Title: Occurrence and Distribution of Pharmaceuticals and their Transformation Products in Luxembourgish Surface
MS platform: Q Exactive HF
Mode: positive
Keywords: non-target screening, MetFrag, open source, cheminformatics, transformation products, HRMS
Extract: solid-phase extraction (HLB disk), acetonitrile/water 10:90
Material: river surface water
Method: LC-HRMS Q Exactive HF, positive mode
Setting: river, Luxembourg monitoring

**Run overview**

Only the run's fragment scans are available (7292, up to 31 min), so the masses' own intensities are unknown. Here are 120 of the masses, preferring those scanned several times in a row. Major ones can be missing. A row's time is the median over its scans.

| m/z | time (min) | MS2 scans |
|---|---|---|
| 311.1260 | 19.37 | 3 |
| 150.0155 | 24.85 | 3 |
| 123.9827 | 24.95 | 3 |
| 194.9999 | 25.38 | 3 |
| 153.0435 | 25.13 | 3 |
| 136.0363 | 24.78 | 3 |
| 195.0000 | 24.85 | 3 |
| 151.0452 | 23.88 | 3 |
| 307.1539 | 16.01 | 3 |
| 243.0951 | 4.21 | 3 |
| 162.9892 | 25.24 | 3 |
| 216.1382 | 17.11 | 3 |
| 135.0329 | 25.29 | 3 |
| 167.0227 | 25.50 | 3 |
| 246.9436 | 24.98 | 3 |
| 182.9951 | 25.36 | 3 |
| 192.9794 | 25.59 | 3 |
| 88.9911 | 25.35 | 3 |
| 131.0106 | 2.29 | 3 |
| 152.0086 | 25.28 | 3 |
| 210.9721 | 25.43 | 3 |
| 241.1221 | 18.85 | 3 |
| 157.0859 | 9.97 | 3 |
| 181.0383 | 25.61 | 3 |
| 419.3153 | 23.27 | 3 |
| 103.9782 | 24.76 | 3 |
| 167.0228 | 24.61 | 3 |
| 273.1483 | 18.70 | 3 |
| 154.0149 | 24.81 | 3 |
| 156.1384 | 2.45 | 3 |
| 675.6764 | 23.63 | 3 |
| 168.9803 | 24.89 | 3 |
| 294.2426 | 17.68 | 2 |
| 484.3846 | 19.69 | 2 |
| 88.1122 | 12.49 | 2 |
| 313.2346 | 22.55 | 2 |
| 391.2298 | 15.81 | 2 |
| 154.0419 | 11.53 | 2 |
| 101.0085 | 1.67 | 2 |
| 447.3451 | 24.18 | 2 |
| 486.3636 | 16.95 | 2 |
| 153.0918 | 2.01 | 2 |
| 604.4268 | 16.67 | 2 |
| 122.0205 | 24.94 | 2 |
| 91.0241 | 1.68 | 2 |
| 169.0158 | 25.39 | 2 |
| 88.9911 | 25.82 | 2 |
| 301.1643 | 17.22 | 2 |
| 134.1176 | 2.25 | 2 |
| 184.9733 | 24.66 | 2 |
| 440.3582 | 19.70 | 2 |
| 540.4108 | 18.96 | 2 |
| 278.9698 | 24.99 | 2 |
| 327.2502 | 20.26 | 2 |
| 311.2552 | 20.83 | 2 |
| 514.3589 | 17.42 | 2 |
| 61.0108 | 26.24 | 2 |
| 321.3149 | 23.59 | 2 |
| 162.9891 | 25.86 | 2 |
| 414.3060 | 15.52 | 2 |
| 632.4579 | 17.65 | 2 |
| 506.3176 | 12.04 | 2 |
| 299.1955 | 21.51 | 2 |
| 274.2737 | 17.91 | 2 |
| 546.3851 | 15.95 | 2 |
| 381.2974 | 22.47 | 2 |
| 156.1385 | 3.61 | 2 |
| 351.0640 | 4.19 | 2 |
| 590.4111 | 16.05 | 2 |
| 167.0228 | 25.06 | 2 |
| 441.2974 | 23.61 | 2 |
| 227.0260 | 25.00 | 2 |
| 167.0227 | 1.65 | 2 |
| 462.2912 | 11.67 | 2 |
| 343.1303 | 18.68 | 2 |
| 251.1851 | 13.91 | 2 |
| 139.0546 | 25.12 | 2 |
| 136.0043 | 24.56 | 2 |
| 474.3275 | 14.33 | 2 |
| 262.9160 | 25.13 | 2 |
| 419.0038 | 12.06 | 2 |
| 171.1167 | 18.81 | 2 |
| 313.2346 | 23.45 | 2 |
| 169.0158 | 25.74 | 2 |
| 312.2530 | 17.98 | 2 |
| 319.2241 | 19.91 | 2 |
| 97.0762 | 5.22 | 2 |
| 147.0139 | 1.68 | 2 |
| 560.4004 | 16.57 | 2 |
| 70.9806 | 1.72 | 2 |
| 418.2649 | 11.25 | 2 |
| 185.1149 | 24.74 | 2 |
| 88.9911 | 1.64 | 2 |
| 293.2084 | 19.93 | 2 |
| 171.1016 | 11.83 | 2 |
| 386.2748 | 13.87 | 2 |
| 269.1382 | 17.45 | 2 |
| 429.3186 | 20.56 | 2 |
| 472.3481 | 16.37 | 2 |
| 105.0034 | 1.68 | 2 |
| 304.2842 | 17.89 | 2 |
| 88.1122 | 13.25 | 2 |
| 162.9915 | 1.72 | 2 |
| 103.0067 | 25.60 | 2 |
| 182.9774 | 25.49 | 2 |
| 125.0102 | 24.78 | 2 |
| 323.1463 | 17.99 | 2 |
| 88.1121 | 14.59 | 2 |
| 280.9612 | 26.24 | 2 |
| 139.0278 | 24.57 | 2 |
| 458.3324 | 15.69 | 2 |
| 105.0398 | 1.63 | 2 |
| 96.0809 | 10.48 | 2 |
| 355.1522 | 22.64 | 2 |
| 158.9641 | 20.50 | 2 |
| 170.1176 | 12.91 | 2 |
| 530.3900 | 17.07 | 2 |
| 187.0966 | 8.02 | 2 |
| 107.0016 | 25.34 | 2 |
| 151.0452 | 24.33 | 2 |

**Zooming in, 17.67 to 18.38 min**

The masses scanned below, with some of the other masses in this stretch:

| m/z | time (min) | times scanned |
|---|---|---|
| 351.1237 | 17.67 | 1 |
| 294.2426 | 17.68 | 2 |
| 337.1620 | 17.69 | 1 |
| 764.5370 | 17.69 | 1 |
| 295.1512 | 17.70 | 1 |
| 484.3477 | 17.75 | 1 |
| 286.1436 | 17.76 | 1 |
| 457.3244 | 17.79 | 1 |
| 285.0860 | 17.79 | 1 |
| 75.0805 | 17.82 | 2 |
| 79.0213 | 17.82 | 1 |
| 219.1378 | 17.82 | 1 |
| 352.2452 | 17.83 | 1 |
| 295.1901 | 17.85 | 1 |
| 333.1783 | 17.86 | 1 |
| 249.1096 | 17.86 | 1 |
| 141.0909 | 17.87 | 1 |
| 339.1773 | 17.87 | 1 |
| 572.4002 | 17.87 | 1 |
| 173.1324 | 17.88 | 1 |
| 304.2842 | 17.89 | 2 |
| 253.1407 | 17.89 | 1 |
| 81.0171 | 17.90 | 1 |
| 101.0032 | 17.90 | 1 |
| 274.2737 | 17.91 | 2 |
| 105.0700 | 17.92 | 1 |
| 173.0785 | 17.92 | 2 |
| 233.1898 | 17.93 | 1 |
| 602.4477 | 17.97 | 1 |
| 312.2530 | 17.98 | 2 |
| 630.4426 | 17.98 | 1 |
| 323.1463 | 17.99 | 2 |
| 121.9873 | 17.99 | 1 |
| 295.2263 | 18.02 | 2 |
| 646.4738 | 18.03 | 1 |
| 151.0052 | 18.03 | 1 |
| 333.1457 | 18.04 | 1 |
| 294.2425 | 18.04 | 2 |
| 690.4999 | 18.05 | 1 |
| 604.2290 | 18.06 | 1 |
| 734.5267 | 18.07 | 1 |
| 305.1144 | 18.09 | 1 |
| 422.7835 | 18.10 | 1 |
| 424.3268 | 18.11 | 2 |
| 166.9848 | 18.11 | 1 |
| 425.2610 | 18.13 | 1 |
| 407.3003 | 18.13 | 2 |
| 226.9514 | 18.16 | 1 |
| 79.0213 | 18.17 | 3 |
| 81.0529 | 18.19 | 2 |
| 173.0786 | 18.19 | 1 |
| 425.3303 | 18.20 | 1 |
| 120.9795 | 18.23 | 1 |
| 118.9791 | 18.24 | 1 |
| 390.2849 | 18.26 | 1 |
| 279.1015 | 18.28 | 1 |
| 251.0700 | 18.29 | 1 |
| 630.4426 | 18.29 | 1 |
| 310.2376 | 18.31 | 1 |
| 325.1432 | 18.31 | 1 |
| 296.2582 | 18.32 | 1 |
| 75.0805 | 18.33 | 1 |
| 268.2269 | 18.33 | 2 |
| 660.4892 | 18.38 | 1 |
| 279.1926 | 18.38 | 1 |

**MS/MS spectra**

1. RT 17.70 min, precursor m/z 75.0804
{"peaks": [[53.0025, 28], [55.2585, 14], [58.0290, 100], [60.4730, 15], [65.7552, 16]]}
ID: Likely formula C4H10O ([M+H]+, ion C4H11O+).

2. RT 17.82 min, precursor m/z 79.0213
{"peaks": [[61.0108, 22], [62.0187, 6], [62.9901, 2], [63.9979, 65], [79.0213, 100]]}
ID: Best structure, with high confidence: Dimethyl sulfoxide, C[S+](C)[O-] (C2H6OS, [M+H]+). Confidence 0.90.
Candidates for C2H6OS [M+H]+, with the chance of each:
Dimethyl sulfoxide, C[S+](C)[O-] 90%
not listed 10%
Peak formulas, by exact mass:
m/z 61.0108 C2H5S+ (H2O lost)
m/z 79.0213 C2H7OS+ precursor

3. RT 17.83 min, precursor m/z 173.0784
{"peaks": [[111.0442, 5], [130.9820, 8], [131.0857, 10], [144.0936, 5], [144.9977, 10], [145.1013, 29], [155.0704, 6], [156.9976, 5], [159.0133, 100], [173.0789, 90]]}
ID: Ion formula probably C6H14NaO4+. Another ion of the same compound would help confirm this.

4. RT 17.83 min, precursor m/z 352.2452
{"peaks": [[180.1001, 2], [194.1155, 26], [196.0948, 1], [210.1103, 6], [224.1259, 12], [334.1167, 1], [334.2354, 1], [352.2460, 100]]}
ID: Ion formula probably C18H35NNaO4+. Another ion of the same compound would help confirm this. Confidence 0.71.
Peak formulas, by exact mass:
m/z 180.1001 C8H15NNaO2+ (C10H20O2 lost)
m/z 194.1155 C9H17NNaO2+ (C9H18O2 lost)
m/z 210.1103 C9H17NNaO3+ (C9H18O lost)
m/z 224.1259 C10H19NNaO3+ (C8H16O lost)
m/z 352.2460 C18H35NNaO4+ precursor

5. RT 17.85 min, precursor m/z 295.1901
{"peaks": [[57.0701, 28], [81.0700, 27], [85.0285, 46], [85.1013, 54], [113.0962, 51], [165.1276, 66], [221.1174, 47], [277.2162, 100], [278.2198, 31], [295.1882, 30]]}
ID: Ion formula probably C17H27O4+. Confidence 0.65.
Peak formulas, by exact mass:
m/z 57.0701 C4H9+
m/z 81.0700 C6H9+
m/z 85.0285 C4H5O2+
m/z 85.1013 C6H13+
m/z 113.0962 C7H13O+ (C10H14O3 lost)
m/z 165.1276 C11H17O+ (C6H10O3 lost)
m/z 221.1174 C13H17O3+ (C4H10O lost)
m/z 295.1882 C17H27O4+ precursor

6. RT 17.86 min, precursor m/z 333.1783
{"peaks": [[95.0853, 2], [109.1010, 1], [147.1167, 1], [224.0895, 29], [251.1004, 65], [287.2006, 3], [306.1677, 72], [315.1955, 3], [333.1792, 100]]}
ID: Ion formula probably C16H26N2NaO4+. Confidence 0.63.
Peak formulas, by exact mass:
m/z 224.0895 C9H15NNaO4+ (C7H11N lost)
m/z 251.1004 C10H16N2NaO4+ (C6H10 lost)
m/z 306.1677 C15H25NNaO4+ (HCN lost)
m/z 333.1792 C16H26N2NaO4+ precursor

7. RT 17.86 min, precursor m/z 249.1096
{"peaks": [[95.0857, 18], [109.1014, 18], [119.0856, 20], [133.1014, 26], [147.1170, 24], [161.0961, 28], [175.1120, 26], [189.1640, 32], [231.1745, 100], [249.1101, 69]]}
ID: Ion formula probably C12H18NaO4+. Another ion of the same compound would help confirm this. Confidence 0.68.
Peak formulas, by exact mass:
m/z 95.0857 C7H11+ (C5H7NaO4 lost)
m/z 109.1014 C8H13+ (C4H5NaO4 lost)
m/z 119.0856 C9H11+ (C3H7NaO4 lost)
m/z 133.1014 C10H13+ (C2H5NaO4 lost)
m/z 147.1170 C11H15+ (CH3NaO4 lost)
m/z 161.0961 C11H13O+
m/z 175.1120 C12H15O+
m/z 249.1101 C12H18NaO4+ precursor

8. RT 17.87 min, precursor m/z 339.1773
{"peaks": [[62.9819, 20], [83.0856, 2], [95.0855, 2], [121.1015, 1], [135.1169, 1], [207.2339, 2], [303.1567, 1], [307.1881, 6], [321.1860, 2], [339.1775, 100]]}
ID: Small ions: 135.1169 C10H15+, 121.1015 C9H13+, 95.0855 C7H11+, 83.0856 C6H11+.

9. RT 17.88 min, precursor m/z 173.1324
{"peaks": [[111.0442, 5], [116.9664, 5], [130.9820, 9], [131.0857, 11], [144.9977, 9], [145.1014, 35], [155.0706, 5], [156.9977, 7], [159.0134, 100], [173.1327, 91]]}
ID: Ion formula probably C13H17+.

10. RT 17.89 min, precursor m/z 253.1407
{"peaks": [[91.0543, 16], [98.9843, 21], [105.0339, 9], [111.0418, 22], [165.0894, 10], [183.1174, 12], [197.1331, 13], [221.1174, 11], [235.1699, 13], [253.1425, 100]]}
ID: Likely formula C12H22O4 ([M+Na]+, ion C12H22NaO4+). Confidence 0.75.
Candidates for C12H22O4 [M+Na]+, with the chance of each:
3-butanoyloxyoctanoic acid, CCCCCC(CC(=O)O)OC(=O)CCC 43%
not listed 57%
Peak formulas, by exact mass:
m/z 91.0543 C7H7+
m/z 105.0339 C7H5O+
m/z 111.0418 C4H8NaO2+ (C8H14O2 lost)
m/z 165.0894 C8H14NaO2+ (C4H8O2 lost)
m/z 253.1425 C12H22NaO4+ precursor

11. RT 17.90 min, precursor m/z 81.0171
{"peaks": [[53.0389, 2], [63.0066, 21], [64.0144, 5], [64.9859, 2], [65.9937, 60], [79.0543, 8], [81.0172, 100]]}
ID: Losses from the precursor: H2O to 63.0066.

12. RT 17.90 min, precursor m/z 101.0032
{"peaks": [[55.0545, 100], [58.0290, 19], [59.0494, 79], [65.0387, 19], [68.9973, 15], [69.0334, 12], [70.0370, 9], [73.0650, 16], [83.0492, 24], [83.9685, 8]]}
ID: Ion formula C2H6NaOS+; adduct and structure open. Another ion of the same compound would help confirm this.

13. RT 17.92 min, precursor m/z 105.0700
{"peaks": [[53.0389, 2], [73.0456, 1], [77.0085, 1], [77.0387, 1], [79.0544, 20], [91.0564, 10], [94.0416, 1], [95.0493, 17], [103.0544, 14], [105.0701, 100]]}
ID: Ion formula C8H9+; adduct and structure open. This scan alone may not settle the call.

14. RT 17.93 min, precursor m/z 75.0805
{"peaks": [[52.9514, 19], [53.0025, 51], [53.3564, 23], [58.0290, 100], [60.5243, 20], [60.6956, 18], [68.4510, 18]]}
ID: Likely formula C4H10O ([M+H]+, ion C4H11O+).

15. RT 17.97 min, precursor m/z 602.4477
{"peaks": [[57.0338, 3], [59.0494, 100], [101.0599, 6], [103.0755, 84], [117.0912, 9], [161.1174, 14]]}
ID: Likely formula C29H60O11 ([M+NH4]+, ion C29H64NO11+). Confidence 0.90.
Candidates for C29H60O11 [M+NH4]+, with the chance of each:
CC(O)COC(C)COC(C)COC(C)COC(C)COC(C)COC(C)COC(C)COC(C)COCCO (in silico) 13%
CC(CO)OCC(C)OCC(C)OCC(C)OCC(C)OCC(C)OCC(C)OCC(C)OCC(C)OCCO (in silico) 9%
CCOCC(O)COC(C)COC(C)COC(C)COC(C)COC(C)COC(C)COC(C)COC(C)CO 4%
not listed 74%
Peak formulas, by exact mass:
m/z 59.0494 C3H7O+
m/z 101.0599 C5H9O2+
m/z 103.0755 C5H11O2+
m/z 117.0912 C6H13O2+
m/z 161.1174 C8H17O3+

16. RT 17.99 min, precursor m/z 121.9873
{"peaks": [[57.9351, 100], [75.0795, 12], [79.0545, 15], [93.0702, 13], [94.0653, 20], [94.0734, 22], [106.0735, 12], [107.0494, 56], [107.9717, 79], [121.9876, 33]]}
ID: Likely inorganic or metal-containing ion. This scan alone may not settle the call. Confidence 0.78.

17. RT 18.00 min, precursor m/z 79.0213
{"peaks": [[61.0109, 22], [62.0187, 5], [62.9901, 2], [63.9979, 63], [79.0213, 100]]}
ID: Best structure, with high confidence: Dimethyl sulfoxide, C[S+](C)[O-] (C2H6OS, [M+H]+). Confidence 0.90.
Candidates for C2H6OS [M+H]+, with the chance of each:
Dimethyl sulfoxide, C[S+](C)[O-] 90%
not listed 10%
Peak formulas, by exact mass:
m/z 61.0109 C2H5S+ (H2O lost)
m/z 79.0213 C2H7OS+ precursor

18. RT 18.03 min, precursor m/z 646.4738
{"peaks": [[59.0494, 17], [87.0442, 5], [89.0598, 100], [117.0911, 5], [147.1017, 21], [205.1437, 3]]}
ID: Likely formula C31H64O12 ([M+NH4]+, ion C31H68NO12+). Confidence 0.95.
Candidates for C31H64O12 [M+NH4]+, with the chance of each:
CC(CO)OCC(C)OCC(C)OCC(C)OCC(C)OCC(C)OCC(C)OCC(C)OCC(C)OCCOCCO (in silico) 13%
COCC(O)COC(C)COC(C)COC(C)COC(C)COC(C)COC(C)COC(C)COC(C)COC(C)CO 6%
CC(O)COC(C)COC(C)COC(C)COC(C)COC(C)COC(C)COC(C)COC(C)COCCOCCO (in silico) 3%
not listed 78%
Peak formulas, by exact mass:
m/z 59.0494 C3H7O+
m/z 87.0442 C4H7O2+
m/z 89.0598 C4H9O2+
m/z 117.0911 C6H13O2+
m/z 147.1017 C7H15O3+

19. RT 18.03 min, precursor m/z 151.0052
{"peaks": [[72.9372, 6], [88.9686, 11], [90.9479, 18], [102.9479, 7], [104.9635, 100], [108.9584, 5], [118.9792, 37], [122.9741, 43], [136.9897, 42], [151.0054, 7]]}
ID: Likely inorganic or metal-containing ion. Confidence 0.80.

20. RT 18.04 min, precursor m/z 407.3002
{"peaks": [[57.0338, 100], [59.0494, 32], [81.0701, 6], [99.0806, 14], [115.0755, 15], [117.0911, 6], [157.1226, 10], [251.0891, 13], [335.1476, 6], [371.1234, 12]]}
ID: [M+H]+ of C21H42O7; best candidate, uncertain: C=CCOCC(C)OCC(C)OCC(C)OCC(C)OCC(C)OCC(C)O. Confidence 0.52.
Candidates for C21H42O7 [M+H]+, with the chance of each:
C=CCOCC(C)OCC(C)OCC(C)OCC(C)OCC(C)OCC(C)O 52%
not listed 48%
Peak formulas, by exact mass:
m/z 57.0338 C3H5O+
m/z 59.0494 C3H7O+
m/z 81.0701 C6H9+
m/z 99.0806 C6H11O+
m/z 115.0755 C6H11O2+
m/z 117.0911 C6H13O2+
m/z 157.1226 C9H17O2+

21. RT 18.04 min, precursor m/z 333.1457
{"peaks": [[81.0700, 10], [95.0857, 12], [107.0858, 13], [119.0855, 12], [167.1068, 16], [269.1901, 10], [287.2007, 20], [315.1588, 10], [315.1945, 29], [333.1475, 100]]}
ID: Small ions: 119.0855 C9H11+, 107.0858 C8H11+, 95.0857 C7H11+, 81.0700 C6H9+.

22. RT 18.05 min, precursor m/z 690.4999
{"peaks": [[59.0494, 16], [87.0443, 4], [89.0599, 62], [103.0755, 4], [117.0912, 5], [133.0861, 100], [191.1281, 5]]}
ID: Likely formula C33H68O13 ([M+NH4]+, ion C33H72NO13+). Confidence 0.90.
Peak formulas, by exact mass:
m/z 59.0494 C3H7O+
m/z 87.0443 C4H7O2+
m/z 89.0599 C4H9O2+
m/z 117.0912 C6H13O2+
m/z 133.0861 C6H13O3+
m/z 191.1281 C9H19O4+

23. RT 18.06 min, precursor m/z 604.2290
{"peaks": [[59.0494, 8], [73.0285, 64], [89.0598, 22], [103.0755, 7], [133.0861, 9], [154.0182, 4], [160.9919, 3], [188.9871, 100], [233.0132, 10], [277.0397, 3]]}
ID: Small ions: 89.0598 C4H9O2+, 73.0285 C3H5O2+, 59.0494 C3H7O+. Ranked ion formulas (unconfirmed): C23H44NO13P2+, score 0.24.

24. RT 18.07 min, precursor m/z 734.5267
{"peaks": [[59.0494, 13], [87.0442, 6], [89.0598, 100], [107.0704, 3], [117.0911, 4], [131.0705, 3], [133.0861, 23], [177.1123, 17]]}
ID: Likely formula C35H72O14 ([M+NH4]+, ion C35H76NO14+). Confidence 0.75.
Candidates for C35H72O14 [M+NH4]+, with the chance of each:
CC(CO)OCC(C)OCC(C)OCC(C)OCC(C)OCC(C)OCC(C)OCC(C)OCC(C)OCCOCCOCCOCCO (in silico) 14%
CCCCCCCCCOCCOCCOCCOCCOCCOCCOCCOCCOCCOCCOCCOCCOCCO 5%
not listed 81%
Peak formulas, by exact mass:
m/z 59.0494 C3H7O+
m/z 87.0442 C4H7O2+
m/z 89.0598 C4H9O2+
m/z 117.0911 C6H13O2+
m/z 133.0861 C6H13O3+
m/z 177.1123 C8H17O4+

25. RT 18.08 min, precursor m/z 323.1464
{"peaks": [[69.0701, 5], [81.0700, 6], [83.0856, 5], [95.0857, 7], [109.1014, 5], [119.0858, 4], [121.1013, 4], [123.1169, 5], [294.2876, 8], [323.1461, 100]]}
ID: Likely formula C15H24O6 ([M+Na]+, ion C15H24NaO6+). This scan alone may not settle the call. Confidence 0.74.
Peak formulas, by exact mass:
m/z 69.0701 C5H9+
m/z 81.0700 C6H9+
m/z 83.0856 C6H11+
m/z 95.0857 C7H11+
m/z 109.1014 C8H13+
m/z 119.0858 C9H11+
m/z 121.1013 C9H13+
m/z 123.1169 C9H15+
m/z 323.1461 C15H24NaO6+ precursor

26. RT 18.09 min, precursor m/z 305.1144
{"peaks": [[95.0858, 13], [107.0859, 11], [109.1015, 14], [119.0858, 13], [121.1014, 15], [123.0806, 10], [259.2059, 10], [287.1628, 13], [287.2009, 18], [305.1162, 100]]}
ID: Ion formula probably C18H18NaO3+. Another ion of the same compound would help confirm this. Confidence 0.66.
Peak formulas, by exact mass:
m/z 95.0858 C7H11+
m/z 107.0859 C8H11+ (C10H7NaO3 lost)
m/z 109.1015 C8H13+ (C10H5NaO3 lost)
m/z 119.0858 C9H11+ (C9H7NaO3 lost)
m/z 121.1014 C9H13+ (C9H5NaO3 lost)
m/z 123.0806 C8H11O+ (C10H7NaO2 lost)
m/z 305.1162 C18H18NaO3+ precursor

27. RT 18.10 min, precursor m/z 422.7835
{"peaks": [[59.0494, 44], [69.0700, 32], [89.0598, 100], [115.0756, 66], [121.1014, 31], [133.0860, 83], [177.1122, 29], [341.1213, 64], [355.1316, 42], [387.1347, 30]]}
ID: Small ions: 121.1014 C9H13+, 115.0756 C6H11O2+, 89.0598 C4H9O2+, 69.0700 C5H9+, 59.0494 C3H7O+.

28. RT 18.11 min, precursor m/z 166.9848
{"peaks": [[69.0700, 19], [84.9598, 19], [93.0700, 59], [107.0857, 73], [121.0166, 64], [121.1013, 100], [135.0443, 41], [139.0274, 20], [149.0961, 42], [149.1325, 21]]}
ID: Likely inorganic or metal-containing ion. This scan alone may not settle the call. Confidence 0.78.

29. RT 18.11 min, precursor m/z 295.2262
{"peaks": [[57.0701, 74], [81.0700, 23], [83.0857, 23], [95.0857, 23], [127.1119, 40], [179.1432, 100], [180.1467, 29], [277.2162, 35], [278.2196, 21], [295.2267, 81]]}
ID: Ion formula C18H31O3+; adduct and structure open. Confidence 1.00.
Peak formulas, by exact mass:
m/z 57.0701 C4H9+
m/z 81.0700 C6H9+
m/z 83.0857 C6H11+
m/z 95.0857 C7H11+
m/z 127.1119 C8H15O+ (C10H16O2 lost)
m/z 179.1432 C12H19O+ (C6H12O2 lost)
m/z 277.2162 C18H29O2+ (H2O lost)
m/z 295.2267 C18H31O3+ precursor

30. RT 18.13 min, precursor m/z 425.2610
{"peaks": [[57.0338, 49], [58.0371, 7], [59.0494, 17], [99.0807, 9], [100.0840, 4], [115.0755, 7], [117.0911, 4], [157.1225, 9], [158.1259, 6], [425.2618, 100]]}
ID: Small ions: 99.0807 C6H11O+, 59.0494 C3H7O+, 57.0338 C3H5O+.

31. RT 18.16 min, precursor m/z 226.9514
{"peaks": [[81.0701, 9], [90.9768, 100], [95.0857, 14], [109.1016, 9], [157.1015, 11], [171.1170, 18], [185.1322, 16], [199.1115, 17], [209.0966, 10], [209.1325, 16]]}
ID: Likely salt cluster ion. Confidence 0.97.

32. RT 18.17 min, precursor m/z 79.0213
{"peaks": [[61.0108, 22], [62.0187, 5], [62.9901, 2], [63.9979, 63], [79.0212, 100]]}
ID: Best structure, with high confidence: Dimethyl sulfoxide, C[S+](C)[O-] (C2H6OS, [M+H]+). Confidence 0.90.
Candidates for C2H6OS [M+H]+, with the chance of each:
Dimethyl sulfoxide, C[S+](C)[O-] 90%
not listed 10%
Peak formulas, by exact mass:
m/z 61.0108 C2H5S+ (H2O lost)
m/z 79.0212 C2H7OS+ precursor

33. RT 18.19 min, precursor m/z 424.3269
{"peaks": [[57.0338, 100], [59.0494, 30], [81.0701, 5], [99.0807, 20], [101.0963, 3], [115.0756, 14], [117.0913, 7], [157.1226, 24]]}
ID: Comes out with scan 20, and the two masses fit one molecule, C21H42O7, as [M+H]+ there and [M+NH4]+ here. [M+NH4]+ of C21H42O7; best candidate, uncertain: C=CCOCC(C)OCC(C)OCC(C)OCC(C)OCC(C)OCC(C)O. Confidence 0.62. Likely class: Organooxygen compounds.
Candidates for C21H42O7 [M+NH4]+, with the chance of each:
C=CCOCC(C)OCC(C)OCC(C)OCC(C)OCC(C)OCC(C)O 62%
C=CCOC(C)COC(C)COC(C)COC(C)COC(C)COC(C)CO (in silico) 3%
not listed 35%
Peak formulas, by exact mass:
m/z 57.0338 C3H5O+
m/z 59.0494 C3H7O+
m/z 81.0701 C6H9+
m/z 99.0807 C6H11O+
m/z 115.0756 C6H11O2+
m/z 117.0913 C6H13O2+
m/z 157.1226 C9H17O2+

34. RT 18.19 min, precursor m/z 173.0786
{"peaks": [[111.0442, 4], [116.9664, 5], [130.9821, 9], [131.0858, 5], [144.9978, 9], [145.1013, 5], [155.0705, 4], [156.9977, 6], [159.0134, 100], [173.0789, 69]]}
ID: Ion formula probably C6H14NaO4+. Another ion of the same compound would help confirm this.

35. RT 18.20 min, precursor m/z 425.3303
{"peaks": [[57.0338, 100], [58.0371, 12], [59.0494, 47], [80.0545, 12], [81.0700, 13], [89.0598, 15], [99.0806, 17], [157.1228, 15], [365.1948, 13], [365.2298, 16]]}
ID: [M+NH4]+ of C21H42O7; best candidate, uncertain: C=CCOCC(C)OCC(C)OCC(C)OCC(C)OCC(C)OCC(C)O. Confidence 0.53. Likely class: Organooxygen compounds. The selected precursor is its M+1 isotope peak.

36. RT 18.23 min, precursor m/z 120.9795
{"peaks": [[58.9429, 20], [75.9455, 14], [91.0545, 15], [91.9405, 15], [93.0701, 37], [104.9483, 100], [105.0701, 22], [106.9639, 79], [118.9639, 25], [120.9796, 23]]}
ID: Likely inorganic or metal-containing ion. Confidence 0.80.

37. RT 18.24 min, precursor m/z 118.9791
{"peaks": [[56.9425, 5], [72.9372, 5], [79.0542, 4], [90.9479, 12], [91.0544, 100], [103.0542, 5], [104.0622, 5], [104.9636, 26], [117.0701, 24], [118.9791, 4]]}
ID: Losses from the precursor: C2H4 to 90.9479.

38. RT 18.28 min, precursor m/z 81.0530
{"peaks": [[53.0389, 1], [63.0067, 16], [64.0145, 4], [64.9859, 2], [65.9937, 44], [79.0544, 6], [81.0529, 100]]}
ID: Ion formula probably C5H6N+. The selected precursor is its M+1 isotope peak.

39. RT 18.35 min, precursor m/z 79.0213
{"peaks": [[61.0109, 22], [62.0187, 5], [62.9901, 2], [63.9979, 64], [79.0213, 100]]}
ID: Best structure, with high confidence: Dimethyl sulfoxide, C[S+](C)[O-] (C2H6OS, [M+H]+). Confidence 0.90.
Candidates for C2H6OS [M+H]+, with the chance of each:
Dimethyl sulfoxide, C[S+](C)[O-] 90%
not listed 10%
Peak formulas, by exact mass:
m/z 61.0109 C2H5S+ (H2O lost)
m/z 79.0213 C2H7OS+ precursor

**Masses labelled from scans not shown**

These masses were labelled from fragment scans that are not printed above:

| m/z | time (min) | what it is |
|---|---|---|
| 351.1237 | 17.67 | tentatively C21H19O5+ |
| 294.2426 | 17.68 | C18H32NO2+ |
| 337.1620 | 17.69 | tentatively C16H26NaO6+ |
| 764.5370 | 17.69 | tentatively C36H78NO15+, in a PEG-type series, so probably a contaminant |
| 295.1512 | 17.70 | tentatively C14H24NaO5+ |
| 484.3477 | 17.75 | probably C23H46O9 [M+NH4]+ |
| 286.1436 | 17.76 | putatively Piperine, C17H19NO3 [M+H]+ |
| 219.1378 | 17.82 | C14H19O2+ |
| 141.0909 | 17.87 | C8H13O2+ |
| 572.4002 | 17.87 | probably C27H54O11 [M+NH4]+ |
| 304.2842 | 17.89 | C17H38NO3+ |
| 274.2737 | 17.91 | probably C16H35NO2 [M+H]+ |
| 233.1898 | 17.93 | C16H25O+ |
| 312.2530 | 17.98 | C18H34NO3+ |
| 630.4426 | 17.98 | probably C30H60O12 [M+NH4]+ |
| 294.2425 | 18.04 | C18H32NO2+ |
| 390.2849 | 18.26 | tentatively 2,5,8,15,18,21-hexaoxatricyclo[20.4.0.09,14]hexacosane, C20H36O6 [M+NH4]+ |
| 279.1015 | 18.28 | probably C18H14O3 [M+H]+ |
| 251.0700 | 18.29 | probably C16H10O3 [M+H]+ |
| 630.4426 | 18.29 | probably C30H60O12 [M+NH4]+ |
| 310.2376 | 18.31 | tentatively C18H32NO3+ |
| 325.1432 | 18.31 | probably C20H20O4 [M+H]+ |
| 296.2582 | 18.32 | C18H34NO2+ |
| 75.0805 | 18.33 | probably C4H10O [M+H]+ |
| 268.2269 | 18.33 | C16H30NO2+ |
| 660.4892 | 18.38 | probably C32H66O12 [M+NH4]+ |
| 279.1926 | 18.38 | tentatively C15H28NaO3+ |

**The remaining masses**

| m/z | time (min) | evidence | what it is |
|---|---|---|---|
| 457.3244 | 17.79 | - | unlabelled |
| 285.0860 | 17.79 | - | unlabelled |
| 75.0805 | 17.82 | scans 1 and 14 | probably C4H10O [M+H]+ |
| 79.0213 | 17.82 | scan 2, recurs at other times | Dimethyl sulfoxide, C2H6OS [M+H]+, usually a lab contaminant (perhaps background, or a peak's tail) |
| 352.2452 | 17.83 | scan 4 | tentatively C18H35NNaO4+ |
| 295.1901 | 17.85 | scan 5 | tentatively C17H27O4+ |
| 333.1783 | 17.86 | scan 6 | tentatively C16H26N2NaO4+ |
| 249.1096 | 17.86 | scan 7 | tentatively C12H18NaO4+ |
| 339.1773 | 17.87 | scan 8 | unlabelled |
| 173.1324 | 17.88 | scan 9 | tentatively C13H17+ |
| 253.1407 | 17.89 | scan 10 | probably C12H22O4 [M+Na]+ |
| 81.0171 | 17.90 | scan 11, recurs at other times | unlabelled (perhaps background, or a peak's tail) |
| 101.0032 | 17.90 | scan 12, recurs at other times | probably C2H6NaOS+ (perhaps background, or a peak's tail) |
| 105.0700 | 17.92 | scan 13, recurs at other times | probably C8H9+ (perhaps background, or a peak's tail) |
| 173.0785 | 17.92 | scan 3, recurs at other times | tentatively C6H14NaO4+ (perhaps background, or a peak's tail) |
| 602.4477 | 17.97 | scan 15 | probably C29H60O11 [M+NH4]+ |
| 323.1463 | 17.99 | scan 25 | probably C15H24O6 [M+Na]+ |
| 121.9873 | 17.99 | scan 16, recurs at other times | probably an inorganic or metal-containing ion (perhaps background, or a peak's tail) |
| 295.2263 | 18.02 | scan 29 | C18H31O3+ |
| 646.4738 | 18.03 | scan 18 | probably C31H64O12 [M+NH4]+ |
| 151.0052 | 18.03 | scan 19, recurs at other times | probably an inorganic or metal-containing ion (perhaps background, or a peak's tail) |
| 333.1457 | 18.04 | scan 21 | unlabelled |
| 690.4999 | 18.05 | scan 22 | probably C33H68O13 [M+NH4]+ |
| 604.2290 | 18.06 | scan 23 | unlabelled |
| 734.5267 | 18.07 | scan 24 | probably C35H72O14 [M+NH4]+ |
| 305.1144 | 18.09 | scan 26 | tentatively C18H18NaO3+ |
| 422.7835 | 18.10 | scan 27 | unlabelled |
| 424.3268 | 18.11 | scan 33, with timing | probably [M+NH4]+ of the molecule that gives 407.3003 (tentatively C=CCOCC(C)OCC(C)OCC(C)OCC(C)OCC(C)OCC(C)O), usually a lab contaminant |
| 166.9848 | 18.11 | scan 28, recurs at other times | probably an inorganic or metal-containing ion (perhaps background, or a peak's tail) |
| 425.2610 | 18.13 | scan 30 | unlabelled |
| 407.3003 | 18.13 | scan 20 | tentatively C=CCOCC(C)OCC(C)OCC(C)OCC(C)OCC(C)OCC(C)O, C21H42O7 [M+H]+, usually a lab contaminant |
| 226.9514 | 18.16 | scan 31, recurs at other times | probably a salt cluster ion (perhaps background, or a peak's tail) |
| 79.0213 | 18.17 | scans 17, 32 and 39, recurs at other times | Dimethyl sulfoxide, C2H6OS [M+H]+, usually a lab contaminant (perhaps background, or a peak's tail) |
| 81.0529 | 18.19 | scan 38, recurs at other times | perhaps an isotope peak of C5H6N+ (perhaps background, or a peak's tail) |
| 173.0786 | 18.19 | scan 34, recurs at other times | tentatively C6H14NaO4+ (perhaps background, or a peak's tail) |
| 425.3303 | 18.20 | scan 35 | perhaps an isotope peak of C21H46NO7+ |
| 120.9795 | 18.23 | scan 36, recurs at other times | probably an inorganic or metal-containing ion (perhaps background, or a peak's tail) |
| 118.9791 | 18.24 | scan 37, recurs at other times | unlabelled (perhaps background, or a peak's tail) |

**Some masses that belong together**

- At 18.13 min, 2 masses probably come from one molecule, tentatively C=CCOCC(C)OCC(C)OCC(C)OCC(C)OCC(C)OCC(C)O (C21H42O7), usually a lab contaminant: 407.3003 [M+H]+ and 424.3268 [M+NH4]+.